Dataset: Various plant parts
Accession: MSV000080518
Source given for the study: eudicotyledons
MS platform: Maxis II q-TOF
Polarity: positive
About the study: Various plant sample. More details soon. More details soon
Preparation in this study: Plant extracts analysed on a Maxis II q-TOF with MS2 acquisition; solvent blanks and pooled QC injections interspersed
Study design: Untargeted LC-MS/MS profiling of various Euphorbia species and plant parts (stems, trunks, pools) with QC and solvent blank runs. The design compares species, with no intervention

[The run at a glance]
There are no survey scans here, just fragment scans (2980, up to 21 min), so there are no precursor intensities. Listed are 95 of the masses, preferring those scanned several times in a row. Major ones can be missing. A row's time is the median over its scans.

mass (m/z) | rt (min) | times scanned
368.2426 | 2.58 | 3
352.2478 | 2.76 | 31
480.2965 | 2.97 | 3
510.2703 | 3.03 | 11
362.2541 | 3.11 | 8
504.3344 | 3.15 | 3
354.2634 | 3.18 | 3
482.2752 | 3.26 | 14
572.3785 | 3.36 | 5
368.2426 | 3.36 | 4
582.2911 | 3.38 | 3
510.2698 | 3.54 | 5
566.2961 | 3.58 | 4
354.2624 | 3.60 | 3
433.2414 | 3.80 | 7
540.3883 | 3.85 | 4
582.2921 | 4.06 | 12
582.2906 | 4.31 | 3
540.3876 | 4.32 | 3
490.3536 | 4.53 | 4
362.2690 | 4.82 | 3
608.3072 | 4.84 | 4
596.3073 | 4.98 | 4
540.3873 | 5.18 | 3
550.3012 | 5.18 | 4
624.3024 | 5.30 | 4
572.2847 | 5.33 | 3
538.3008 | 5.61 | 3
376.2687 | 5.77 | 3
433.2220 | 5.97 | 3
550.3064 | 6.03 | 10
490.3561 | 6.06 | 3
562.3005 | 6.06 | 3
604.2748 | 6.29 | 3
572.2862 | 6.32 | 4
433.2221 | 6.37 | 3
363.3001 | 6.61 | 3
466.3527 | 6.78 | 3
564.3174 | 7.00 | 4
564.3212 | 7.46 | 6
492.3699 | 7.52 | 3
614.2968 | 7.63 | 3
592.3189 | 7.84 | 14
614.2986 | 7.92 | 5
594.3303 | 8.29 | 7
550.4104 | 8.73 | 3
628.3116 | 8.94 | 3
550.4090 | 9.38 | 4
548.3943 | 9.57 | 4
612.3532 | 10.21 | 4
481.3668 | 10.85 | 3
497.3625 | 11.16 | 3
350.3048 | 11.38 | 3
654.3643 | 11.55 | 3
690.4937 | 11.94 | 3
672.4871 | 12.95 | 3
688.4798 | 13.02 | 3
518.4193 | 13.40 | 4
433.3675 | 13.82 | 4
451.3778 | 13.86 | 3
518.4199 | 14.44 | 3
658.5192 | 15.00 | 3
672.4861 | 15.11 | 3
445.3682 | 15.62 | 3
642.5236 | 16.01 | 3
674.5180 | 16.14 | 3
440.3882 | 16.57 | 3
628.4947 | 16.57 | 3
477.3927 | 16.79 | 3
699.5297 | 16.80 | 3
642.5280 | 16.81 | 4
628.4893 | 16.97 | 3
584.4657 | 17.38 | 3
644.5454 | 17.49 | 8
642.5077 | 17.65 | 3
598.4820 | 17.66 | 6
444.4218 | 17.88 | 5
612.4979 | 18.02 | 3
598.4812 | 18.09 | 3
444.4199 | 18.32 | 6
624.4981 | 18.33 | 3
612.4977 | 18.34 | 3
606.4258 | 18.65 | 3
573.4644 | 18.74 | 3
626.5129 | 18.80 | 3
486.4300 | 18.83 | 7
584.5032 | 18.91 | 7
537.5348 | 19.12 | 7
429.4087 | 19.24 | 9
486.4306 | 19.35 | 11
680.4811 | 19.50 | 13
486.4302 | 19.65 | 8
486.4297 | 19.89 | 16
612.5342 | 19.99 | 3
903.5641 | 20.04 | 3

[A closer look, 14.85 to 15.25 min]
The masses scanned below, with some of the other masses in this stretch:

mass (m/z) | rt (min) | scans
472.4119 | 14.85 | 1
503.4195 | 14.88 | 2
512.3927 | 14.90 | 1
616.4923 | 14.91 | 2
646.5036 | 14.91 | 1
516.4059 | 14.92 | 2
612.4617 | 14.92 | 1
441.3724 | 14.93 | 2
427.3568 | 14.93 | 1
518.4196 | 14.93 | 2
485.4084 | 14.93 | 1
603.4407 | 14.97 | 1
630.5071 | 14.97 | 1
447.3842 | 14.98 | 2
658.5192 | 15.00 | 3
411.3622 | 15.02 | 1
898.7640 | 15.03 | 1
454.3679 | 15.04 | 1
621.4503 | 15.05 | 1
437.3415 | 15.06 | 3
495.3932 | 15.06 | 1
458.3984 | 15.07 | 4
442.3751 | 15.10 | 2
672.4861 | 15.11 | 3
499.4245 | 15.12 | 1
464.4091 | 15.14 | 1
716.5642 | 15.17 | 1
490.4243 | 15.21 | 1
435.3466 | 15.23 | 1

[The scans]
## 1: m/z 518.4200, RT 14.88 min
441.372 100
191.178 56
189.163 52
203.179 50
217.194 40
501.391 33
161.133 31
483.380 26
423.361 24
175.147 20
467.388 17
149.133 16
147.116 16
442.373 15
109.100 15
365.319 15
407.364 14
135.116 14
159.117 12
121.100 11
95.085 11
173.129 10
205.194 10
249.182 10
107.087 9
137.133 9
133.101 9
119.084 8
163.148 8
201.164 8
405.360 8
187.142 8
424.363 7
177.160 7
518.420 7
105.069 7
Ion C32H56NO4+, likely [M+NH4]+ of C32H52O4; structure open. Likely class: Prenol lipids.
Annotated peaks:
- 518.420: C32H56NO4+ precursor
- 501.391: C32H53O4+ loss of NH3
- 483.380: C32H51O3+ loss of H2O + NH3
- 441.372: C30H49O2+ loss of C2H7NO2
- 423.361: C30H47O+
- 407.364: C30H47+
- 249.182: C16H25O2+
- 217.194: C16H25+
- 205.194: C15H25+
- 201.164: C15H21+
- 175.147: C13H19+
- 159.117: C12H15+
- 147.116: C11H15+
- 137.133: C10H17+
- 133.101: C10H13+
- 119.084: C9H11+
- 109.100: C8H13+
- 107.087: C8H11+
- 105.069: C8H9+
- 95.085: C7H11+

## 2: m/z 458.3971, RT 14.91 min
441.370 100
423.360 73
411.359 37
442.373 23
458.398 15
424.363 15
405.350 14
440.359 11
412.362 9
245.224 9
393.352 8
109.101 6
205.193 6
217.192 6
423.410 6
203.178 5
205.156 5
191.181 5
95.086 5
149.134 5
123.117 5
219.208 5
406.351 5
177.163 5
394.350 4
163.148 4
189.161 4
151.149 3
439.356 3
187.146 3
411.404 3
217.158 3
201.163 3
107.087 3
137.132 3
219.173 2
Ion C30H52NO2+, likely [M+NH4]+ of C30H48O2; structure open.
Annotated peaks:
- 458.398: C30H52NO2+ precursor
- 441.370: C30H49O2+ loss of NH3
- 423.360: C30H47O+ loss of H2O + NH3
- 411.359: C29H47O+ loss of CH5NO
- 405.350: C30H45+ loss of 2 H2O + NH3
- 394.350: C28H44N+
- 393.352: C29H45+
- 245.224: C18H29+
- 219.208: C16H27+
- 217.192: C16H25+
- 205.193: C15H25+
- 177.163: C13H21+
- 109.101: C8H13+
- 95.086: C7H11+

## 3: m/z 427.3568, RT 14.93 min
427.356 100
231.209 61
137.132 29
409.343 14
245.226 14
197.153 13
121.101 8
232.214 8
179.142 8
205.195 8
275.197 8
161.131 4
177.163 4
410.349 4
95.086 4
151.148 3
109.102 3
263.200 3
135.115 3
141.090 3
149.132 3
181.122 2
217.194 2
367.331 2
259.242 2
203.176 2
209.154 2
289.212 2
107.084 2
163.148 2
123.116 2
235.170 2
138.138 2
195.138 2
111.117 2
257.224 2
Ion formula C29H47O2+; adduct and structure open.
Annotated peaks:
- 427.356: C29H47O2+ precursor
- 409.343: C29H45O+ loss of H2O
- 275.197: C18H27O2+
- 263.200: C17H27O2+
- 245.226: C18H29+
- 231.209: C17H27+
- 205.195: C15H25+
- 197.153: C12H21O2+
- 181.122: C11H17O2+
- 179.142: C12H19O+
- 177.163: C13H21+
- 151.148: C11H19+
- 141.090: C8H13O2+
- 137.132: C10H17+
- 109.102: C8H13+
- 95.086: C7H11+

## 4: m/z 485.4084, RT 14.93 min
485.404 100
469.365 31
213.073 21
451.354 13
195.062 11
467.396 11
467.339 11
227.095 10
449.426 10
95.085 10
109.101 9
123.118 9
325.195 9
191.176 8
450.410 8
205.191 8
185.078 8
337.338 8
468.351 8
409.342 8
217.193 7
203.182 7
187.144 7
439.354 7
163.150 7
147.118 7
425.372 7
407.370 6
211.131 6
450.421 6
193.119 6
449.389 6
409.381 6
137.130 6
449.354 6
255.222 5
Best ion formula, uncertain: C31H53N2O2+. This ion alone may not settle the call.

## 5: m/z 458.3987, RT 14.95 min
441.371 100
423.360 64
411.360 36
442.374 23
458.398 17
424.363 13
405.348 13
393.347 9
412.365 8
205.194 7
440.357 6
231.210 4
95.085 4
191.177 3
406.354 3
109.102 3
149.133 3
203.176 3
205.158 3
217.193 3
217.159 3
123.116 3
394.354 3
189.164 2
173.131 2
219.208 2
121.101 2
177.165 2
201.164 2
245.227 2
Ion formula C30H52NO2+; adduct and structure open.
Annotated peaks:
- 458.398: C30H52NO2+ precursor
- 441.371: C30H49O2+ loss of NH3
- 423.360: C30H47O+ loss of H2O + NH3
- 411.360: C29H47O+ loss of CH5NO
- 405.348: C30H45+ loss of 2 H2O + NH3
- 393.347: C29H45+
- 231.210: C17H27+
- 205.194: C15H25+
- 95.085: C7H11+

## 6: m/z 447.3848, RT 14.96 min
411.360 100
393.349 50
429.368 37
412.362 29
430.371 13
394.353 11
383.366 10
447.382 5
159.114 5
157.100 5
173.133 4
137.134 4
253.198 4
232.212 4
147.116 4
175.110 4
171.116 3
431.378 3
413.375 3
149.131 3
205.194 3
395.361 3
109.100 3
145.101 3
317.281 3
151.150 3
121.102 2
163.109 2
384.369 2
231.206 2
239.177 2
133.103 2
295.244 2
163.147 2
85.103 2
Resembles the [M+H]+ spectrum of cholestan-6-oxo-3,5-diol (LMST01010126) (CC(C)CCCC(C)C1CCC2C3CC(=O)C4(O)CC(O)CCC4(C)C3CCC12C, m/z 419.3520); the precursor differs by +C2H4. Formula C29H50O3, [M+H]+. The link is tentative.
Annotated peaks:
- 447.382: C29H51O3+ precursor
- 429.368: C29H49O2+ loss of H2O
- 411.360: C29H47O+ loss of 2 H2O
- 393.349: C29H45+ loss of 3 H2O
- 383.366: C28H47+ loss of CH2O2 + H2O
- 239.177: C18H23+
- 205.194: C15H25+
- 175.110: C12H15O+
- 173.133: C13H17+
- 171.116: C13H15+
- 157.100: C12H13+
- 147.116: C11H15+
- 145.101: C11H13+
- 109.100: C8H13+
- 85.103: C6H13+

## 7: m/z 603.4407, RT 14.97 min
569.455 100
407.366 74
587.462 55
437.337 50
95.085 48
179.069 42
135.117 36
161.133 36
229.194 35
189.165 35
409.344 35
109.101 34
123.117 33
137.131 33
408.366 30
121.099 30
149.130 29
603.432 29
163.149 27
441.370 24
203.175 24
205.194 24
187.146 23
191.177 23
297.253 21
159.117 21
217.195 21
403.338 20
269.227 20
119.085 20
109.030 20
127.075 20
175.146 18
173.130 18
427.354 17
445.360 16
Best ion formula, uncertain: C38H60NaO4+. This ion alone may not settle the call.
Annotated peaks:
- 603.432: C38H60NaO4+ precursor
- 445.360: C27H50NaO3+
- 403.338: C30H43+
- 269.227: C20H29+
- 217.195: C16H25+
- 159.117: C12H15+
- 127.075: C7H11O2+
- 119.085: C9H11+
- 109.101: C8H13+
- 95.085: C7H11+

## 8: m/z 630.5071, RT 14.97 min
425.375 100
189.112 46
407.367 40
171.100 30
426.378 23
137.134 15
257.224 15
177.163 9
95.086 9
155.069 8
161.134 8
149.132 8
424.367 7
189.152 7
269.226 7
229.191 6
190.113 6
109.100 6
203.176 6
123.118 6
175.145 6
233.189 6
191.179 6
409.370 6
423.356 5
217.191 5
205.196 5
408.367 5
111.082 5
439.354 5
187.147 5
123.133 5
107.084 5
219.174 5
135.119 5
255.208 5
Best ion formula, uncertain: C39H68NO5+.
Annotated peaks:
- 439.354: C30H47O2+
- 425.375: C30H49O+
- 423.356: C30H47O+
- 407.367: C30H47+
- 269.226: C20H29+
- 257.224: C19H29+
- 255.208: C19H27+
- 233.189: C16H25O+
- 219.174: C15H23O+
- 205.196: C15H25+
- 189.112: C9H17O4+
- 187.147: C14H19+
- 177.163: C13H21+
- 171.100: C9H15O3+
- 155.069: C8H11O3+
- 111.082: C7H11O+
- 109.100: C8H13+
- 107.084: C8H11+
- 95.086: C7H11+

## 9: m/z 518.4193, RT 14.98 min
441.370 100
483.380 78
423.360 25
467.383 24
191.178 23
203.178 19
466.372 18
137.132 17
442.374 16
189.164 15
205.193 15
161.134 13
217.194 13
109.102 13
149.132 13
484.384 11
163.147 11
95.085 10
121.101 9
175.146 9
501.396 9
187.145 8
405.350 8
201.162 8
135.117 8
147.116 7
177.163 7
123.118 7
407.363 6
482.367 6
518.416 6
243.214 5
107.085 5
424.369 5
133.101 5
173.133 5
Ion C32H56NO4+, likely [M+NH4]+ of C32H52O4; structure open.
Annotated peaks:
- 518.416: C32H56NO4+ precursor
- 501.396: C32H53O4+ loss of NH3
- 483.380: C32H51O3+ loss of H2O + NH3
- 466.372: C31H48NO2+
- 441.370: C30H49O2+ loss of C2H7NO2
- 423.360: C30H47O+
- 407.363: C30H47+
- 405.350: C30H45+
- 217.194: C16H25+
- 205.193: C15H25+
- 201.162: C15H21+
- 177.163: C13H21+
- 175.146: C13H19+
- 173.133: C13H17+
- 147.116: C11H15+
- 137.132: C10H17+
- 133.101: C10H13+
- 109.102: C8H13+
- 107.085: C8H11+
- 95.085: C7H11+

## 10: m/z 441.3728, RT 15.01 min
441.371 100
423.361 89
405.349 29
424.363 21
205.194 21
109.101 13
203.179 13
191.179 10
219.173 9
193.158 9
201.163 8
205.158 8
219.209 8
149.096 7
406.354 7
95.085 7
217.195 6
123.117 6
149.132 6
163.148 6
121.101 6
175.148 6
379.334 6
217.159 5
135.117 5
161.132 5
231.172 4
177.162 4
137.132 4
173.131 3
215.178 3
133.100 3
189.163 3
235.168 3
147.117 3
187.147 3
Ion formula C30H49O2+; adduct and structure open.
Annotated peaks:
- 441.371: C30H49O2+ precursor
- 423.361: C30H47O+ loss of H2O
- 405.349: C30H45+ loss of 2 H2O
- 379.334: C28H43+ loss of C2H6O2
- 231.172: C16H23O+
- 219.209: C16H27+
- 219.173: C15H23O+
- 217.195: C16H25+
- 217.159: C15H21O+
- 205.194: C15H25+
- 205.158: C14H21O+
- 201.163: C15H21+
- 193.158: C13H21O+
- 177.162: C13H21+
- 175.148: C13H19+
- 149.096: C10H13O+
- 137.132: C10H17+
- 109.101: C8H13+
- 95.085: C7H11+

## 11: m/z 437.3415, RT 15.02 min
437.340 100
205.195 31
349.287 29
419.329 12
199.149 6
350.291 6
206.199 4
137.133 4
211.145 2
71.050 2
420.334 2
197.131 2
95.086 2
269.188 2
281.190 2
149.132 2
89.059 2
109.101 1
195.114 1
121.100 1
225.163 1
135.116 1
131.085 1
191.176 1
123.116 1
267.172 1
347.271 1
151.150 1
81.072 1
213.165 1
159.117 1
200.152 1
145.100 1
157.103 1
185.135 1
Best ion formula, uncertain: C30H45O2+.
Annotated peaks:
- 437.340: C30H45O2+ precursor
- 419.329: C30H43O+ loss of H2O
- 349.287: C26H37+ loss of C4H8O2
- 281.190: C20H25O+
- 269.188: C19H25O+
- 225.163: C17H21+
- 205.195: C15H25+
- 199.149: C15H19+
- 197.131: C15H17+
- 195.114: C15H15+
- 137.133: C10H17+
- 109.101: C8H13+
- 95.086: C7H11+
- 71.050: C4H7O+

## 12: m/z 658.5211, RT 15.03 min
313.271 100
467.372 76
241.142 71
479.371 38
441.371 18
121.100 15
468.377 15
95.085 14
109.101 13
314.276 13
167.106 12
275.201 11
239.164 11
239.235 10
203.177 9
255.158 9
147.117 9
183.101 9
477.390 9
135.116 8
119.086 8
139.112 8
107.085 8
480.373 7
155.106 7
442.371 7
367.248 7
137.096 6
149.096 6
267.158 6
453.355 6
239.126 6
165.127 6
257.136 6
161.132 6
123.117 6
Ion C37H72NO8+, likely [M+NH4]+ of C37H68O8; structure open.
Annotated peaks:
- 467.372: C28H51O5+
- 453.355: C27H49O5+
- 313.271: C19H37O3+
- 275.201: C18H27O2+
- 267.158: C15H23O4+
- 257.136: C13H21O5+
- 255.158: C14H23O4+
- 241.142: C13H21O4+
- 239.235: C16H31O+
- 239.164: C14H23O3+
- 239.126: C13H19O4+
- 183.101: C10H15O3+
- 167.106: C10H15O2+
- 165.127: C11H17O+
- 155.106: C9H15O2+
- 149.096: C10H13O+
- 147.117: C11H15+
- 139.112: C9H15O+
- 137.096: C9H13O+
- 119.086: C9H11+
- 109.101: C8H13+
- 107.085: C8H11+
- 95.085: C7H11+

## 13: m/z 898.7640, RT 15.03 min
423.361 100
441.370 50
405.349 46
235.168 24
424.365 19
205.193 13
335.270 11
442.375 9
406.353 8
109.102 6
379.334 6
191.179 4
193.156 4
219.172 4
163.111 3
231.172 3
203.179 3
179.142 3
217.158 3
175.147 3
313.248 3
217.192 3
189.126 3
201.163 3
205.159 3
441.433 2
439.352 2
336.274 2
Best ion formula, uncertain: C60H100NO4+. This ion alone may not settle the call.
Annotated peaks:
- 441.370: C30H49O2+
- 423.361: C30H47O+
- 405.349: C30H45+
- 379.334: C28H43+
- 335.270: C25H35+
- 235.168: C15H23O2+
- 205.193: C15H25+
- 109.102: C8H13+

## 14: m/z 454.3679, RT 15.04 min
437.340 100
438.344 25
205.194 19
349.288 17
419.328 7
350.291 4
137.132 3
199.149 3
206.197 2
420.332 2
Best ion formula, uncertain: C30H48NO2+. This ion alone may not settle the call.
Annotated peaks:
- 437.340: C30H45O2+ loss of NH3
- 419.328: C30H43O+ loss of H2O + NH3
- 349.288: C26H37+
- 205.194: C15H25+

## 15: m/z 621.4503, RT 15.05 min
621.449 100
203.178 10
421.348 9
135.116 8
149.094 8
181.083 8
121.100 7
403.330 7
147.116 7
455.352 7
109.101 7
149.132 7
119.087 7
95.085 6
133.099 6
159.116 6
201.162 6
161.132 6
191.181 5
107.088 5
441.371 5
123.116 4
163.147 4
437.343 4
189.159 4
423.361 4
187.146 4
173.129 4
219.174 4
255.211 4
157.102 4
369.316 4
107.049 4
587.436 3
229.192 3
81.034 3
Candidate ion formulas, none certain: C40H61O5+, score 0.31. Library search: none.

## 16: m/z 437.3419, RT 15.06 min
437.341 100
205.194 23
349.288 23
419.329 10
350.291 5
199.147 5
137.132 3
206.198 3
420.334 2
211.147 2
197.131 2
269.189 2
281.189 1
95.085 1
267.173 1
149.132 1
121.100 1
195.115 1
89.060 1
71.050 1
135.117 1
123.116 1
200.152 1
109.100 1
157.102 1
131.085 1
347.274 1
Best ion formula, uncertain: C30H45O2+.
Annotated peaks:
- 437.341: C30H45O2+ precursor
- 419.329: C30H43O+ loss of H2O
- 349.288: C26H37+ loss of C4H8O2
- 281.189: C20H25O+
- 269.189: C19H25O+
- 267.173: C19H23O+
- 211.147: C16H19+
- 205.194: C15H25+
- 199.147: C15H19+
- 197.131: C15H17+
- 137.132: C10H17+
- 95.085: C7H11+

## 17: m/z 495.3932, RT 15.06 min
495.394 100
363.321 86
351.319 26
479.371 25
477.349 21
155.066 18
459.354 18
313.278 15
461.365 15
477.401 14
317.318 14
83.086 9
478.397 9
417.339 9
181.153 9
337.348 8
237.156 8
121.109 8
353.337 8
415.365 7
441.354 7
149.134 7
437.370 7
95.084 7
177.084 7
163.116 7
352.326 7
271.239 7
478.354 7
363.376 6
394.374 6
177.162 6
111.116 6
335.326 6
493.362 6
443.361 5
Small ions: 111.116 C8H15+, 83.086 C6H11+. Formula: undetermined. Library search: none.

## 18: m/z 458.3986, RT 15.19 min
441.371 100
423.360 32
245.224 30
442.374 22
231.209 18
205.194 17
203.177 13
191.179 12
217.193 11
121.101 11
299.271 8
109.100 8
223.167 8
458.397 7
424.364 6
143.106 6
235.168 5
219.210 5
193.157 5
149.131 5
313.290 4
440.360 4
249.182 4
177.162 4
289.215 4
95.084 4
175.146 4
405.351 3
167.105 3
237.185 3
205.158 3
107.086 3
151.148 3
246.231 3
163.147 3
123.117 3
Ion formula C30H52NO2+; adduct and structure open.
Annotated peaks:
- 458.397: C30H52NO2+ precursor
- 441.371: C30H49O2+ loss of NH3
- 423.360: C30H47O+ loss of H2O + NH3
- 313.290: C23H37+
- 299.271: C22H35+
- 245.224: C18H29+
- 235.168: C15H23O2+
- 231.209: C17H27+
- 223.167: C14H23O2+
- 219.210: C16H27+
- 217.193: C16H25+
- 205.194: C15H25+
- 193.157: C13H21O+
- 143.106: C8H15O2+
- 109.100: C8H13+

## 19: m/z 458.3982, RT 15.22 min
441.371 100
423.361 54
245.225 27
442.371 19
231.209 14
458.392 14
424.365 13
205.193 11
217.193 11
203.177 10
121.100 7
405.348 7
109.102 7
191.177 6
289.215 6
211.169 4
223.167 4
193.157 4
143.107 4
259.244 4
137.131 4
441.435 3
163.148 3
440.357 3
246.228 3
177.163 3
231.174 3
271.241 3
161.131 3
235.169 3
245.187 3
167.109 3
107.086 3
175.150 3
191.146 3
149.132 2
Ion formula C30H52NO2+; adduct and structure open.
Annotated peaks:
- 441.371: C30H49O2+ loss of NH3
- 423.361: C30H47O+ loss of H2O + NH3
- 405.348: C30H45+ loss of 2 H2O + NH3
- 289.215: C19H29O2+
- 245.225: C18H29+
- 231.209: C17H27+
- 223.167: C14H23O2+
- 217.193: C16H25+
- 211.169: C13H23O2+
- 205.193: C15H25+
- 109.102: C8H13+

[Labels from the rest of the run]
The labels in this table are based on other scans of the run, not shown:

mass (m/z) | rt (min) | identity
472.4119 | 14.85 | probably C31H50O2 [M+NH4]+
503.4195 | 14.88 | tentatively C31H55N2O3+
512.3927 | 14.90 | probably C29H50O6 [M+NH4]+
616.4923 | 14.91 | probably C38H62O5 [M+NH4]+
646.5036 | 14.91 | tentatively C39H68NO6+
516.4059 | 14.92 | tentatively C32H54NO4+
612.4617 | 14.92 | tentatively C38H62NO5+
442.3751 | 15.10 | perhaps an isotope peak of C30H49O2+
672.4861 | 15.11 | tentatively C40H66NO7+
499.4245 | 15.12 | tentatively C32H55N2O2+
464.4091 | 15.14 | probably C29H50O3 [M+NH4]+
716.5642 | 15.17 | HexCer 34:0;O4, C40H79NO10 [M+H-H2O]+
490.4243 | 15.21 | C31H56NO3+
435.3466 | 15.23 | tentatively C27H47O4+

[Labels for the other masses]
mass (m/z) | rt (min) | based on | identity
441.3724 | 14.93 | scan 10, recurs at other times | C30H49O2+ (perhaps background, or a peak's tail)
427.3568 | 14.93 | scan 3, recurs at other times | C29H47O2+ (perhaps background, or a peak's tail)
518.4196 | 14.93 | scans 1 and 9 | probably C32H52O4 [M+NH4]+
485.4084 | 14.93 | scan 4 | tentatively C31H53N2O2+
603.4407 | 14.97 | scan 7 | tentatively C38H60NaO4+
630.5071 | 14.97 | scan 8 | tentatively C39H68NO5+
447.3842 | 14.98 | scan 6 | probably C29H50O3 [M+H]+
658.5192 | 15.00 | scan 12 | probably C37H68O8 [M+NH4]+
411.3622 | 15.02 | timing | probably [M+H-2H2O]+ of the molecule that gives 447.3842 (C29H50O3)
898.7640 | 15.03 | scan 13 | tentatively C60H100NO4+
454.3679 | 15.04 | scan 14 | tentatively C30H48NO2+
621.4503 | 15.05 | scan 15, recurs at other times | unknown (perhaps background, or a peak's tail)
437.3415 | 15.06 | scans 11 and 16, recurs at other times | tentatively C30H45O2+ (perhaps background, or a peak's tail)
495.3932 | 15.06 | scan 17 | unknown
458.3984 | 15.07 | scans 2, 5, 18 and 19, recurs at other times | probably C30H48O2 [M+NH4]+ (perhaps background, or a peak's tail)

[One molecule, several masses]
- At 14.98 min, 2 masses probably come from one molecule, C29H50O3: 447.3842 [M+H]+ and 411.3622 [M+H-2H2O]+.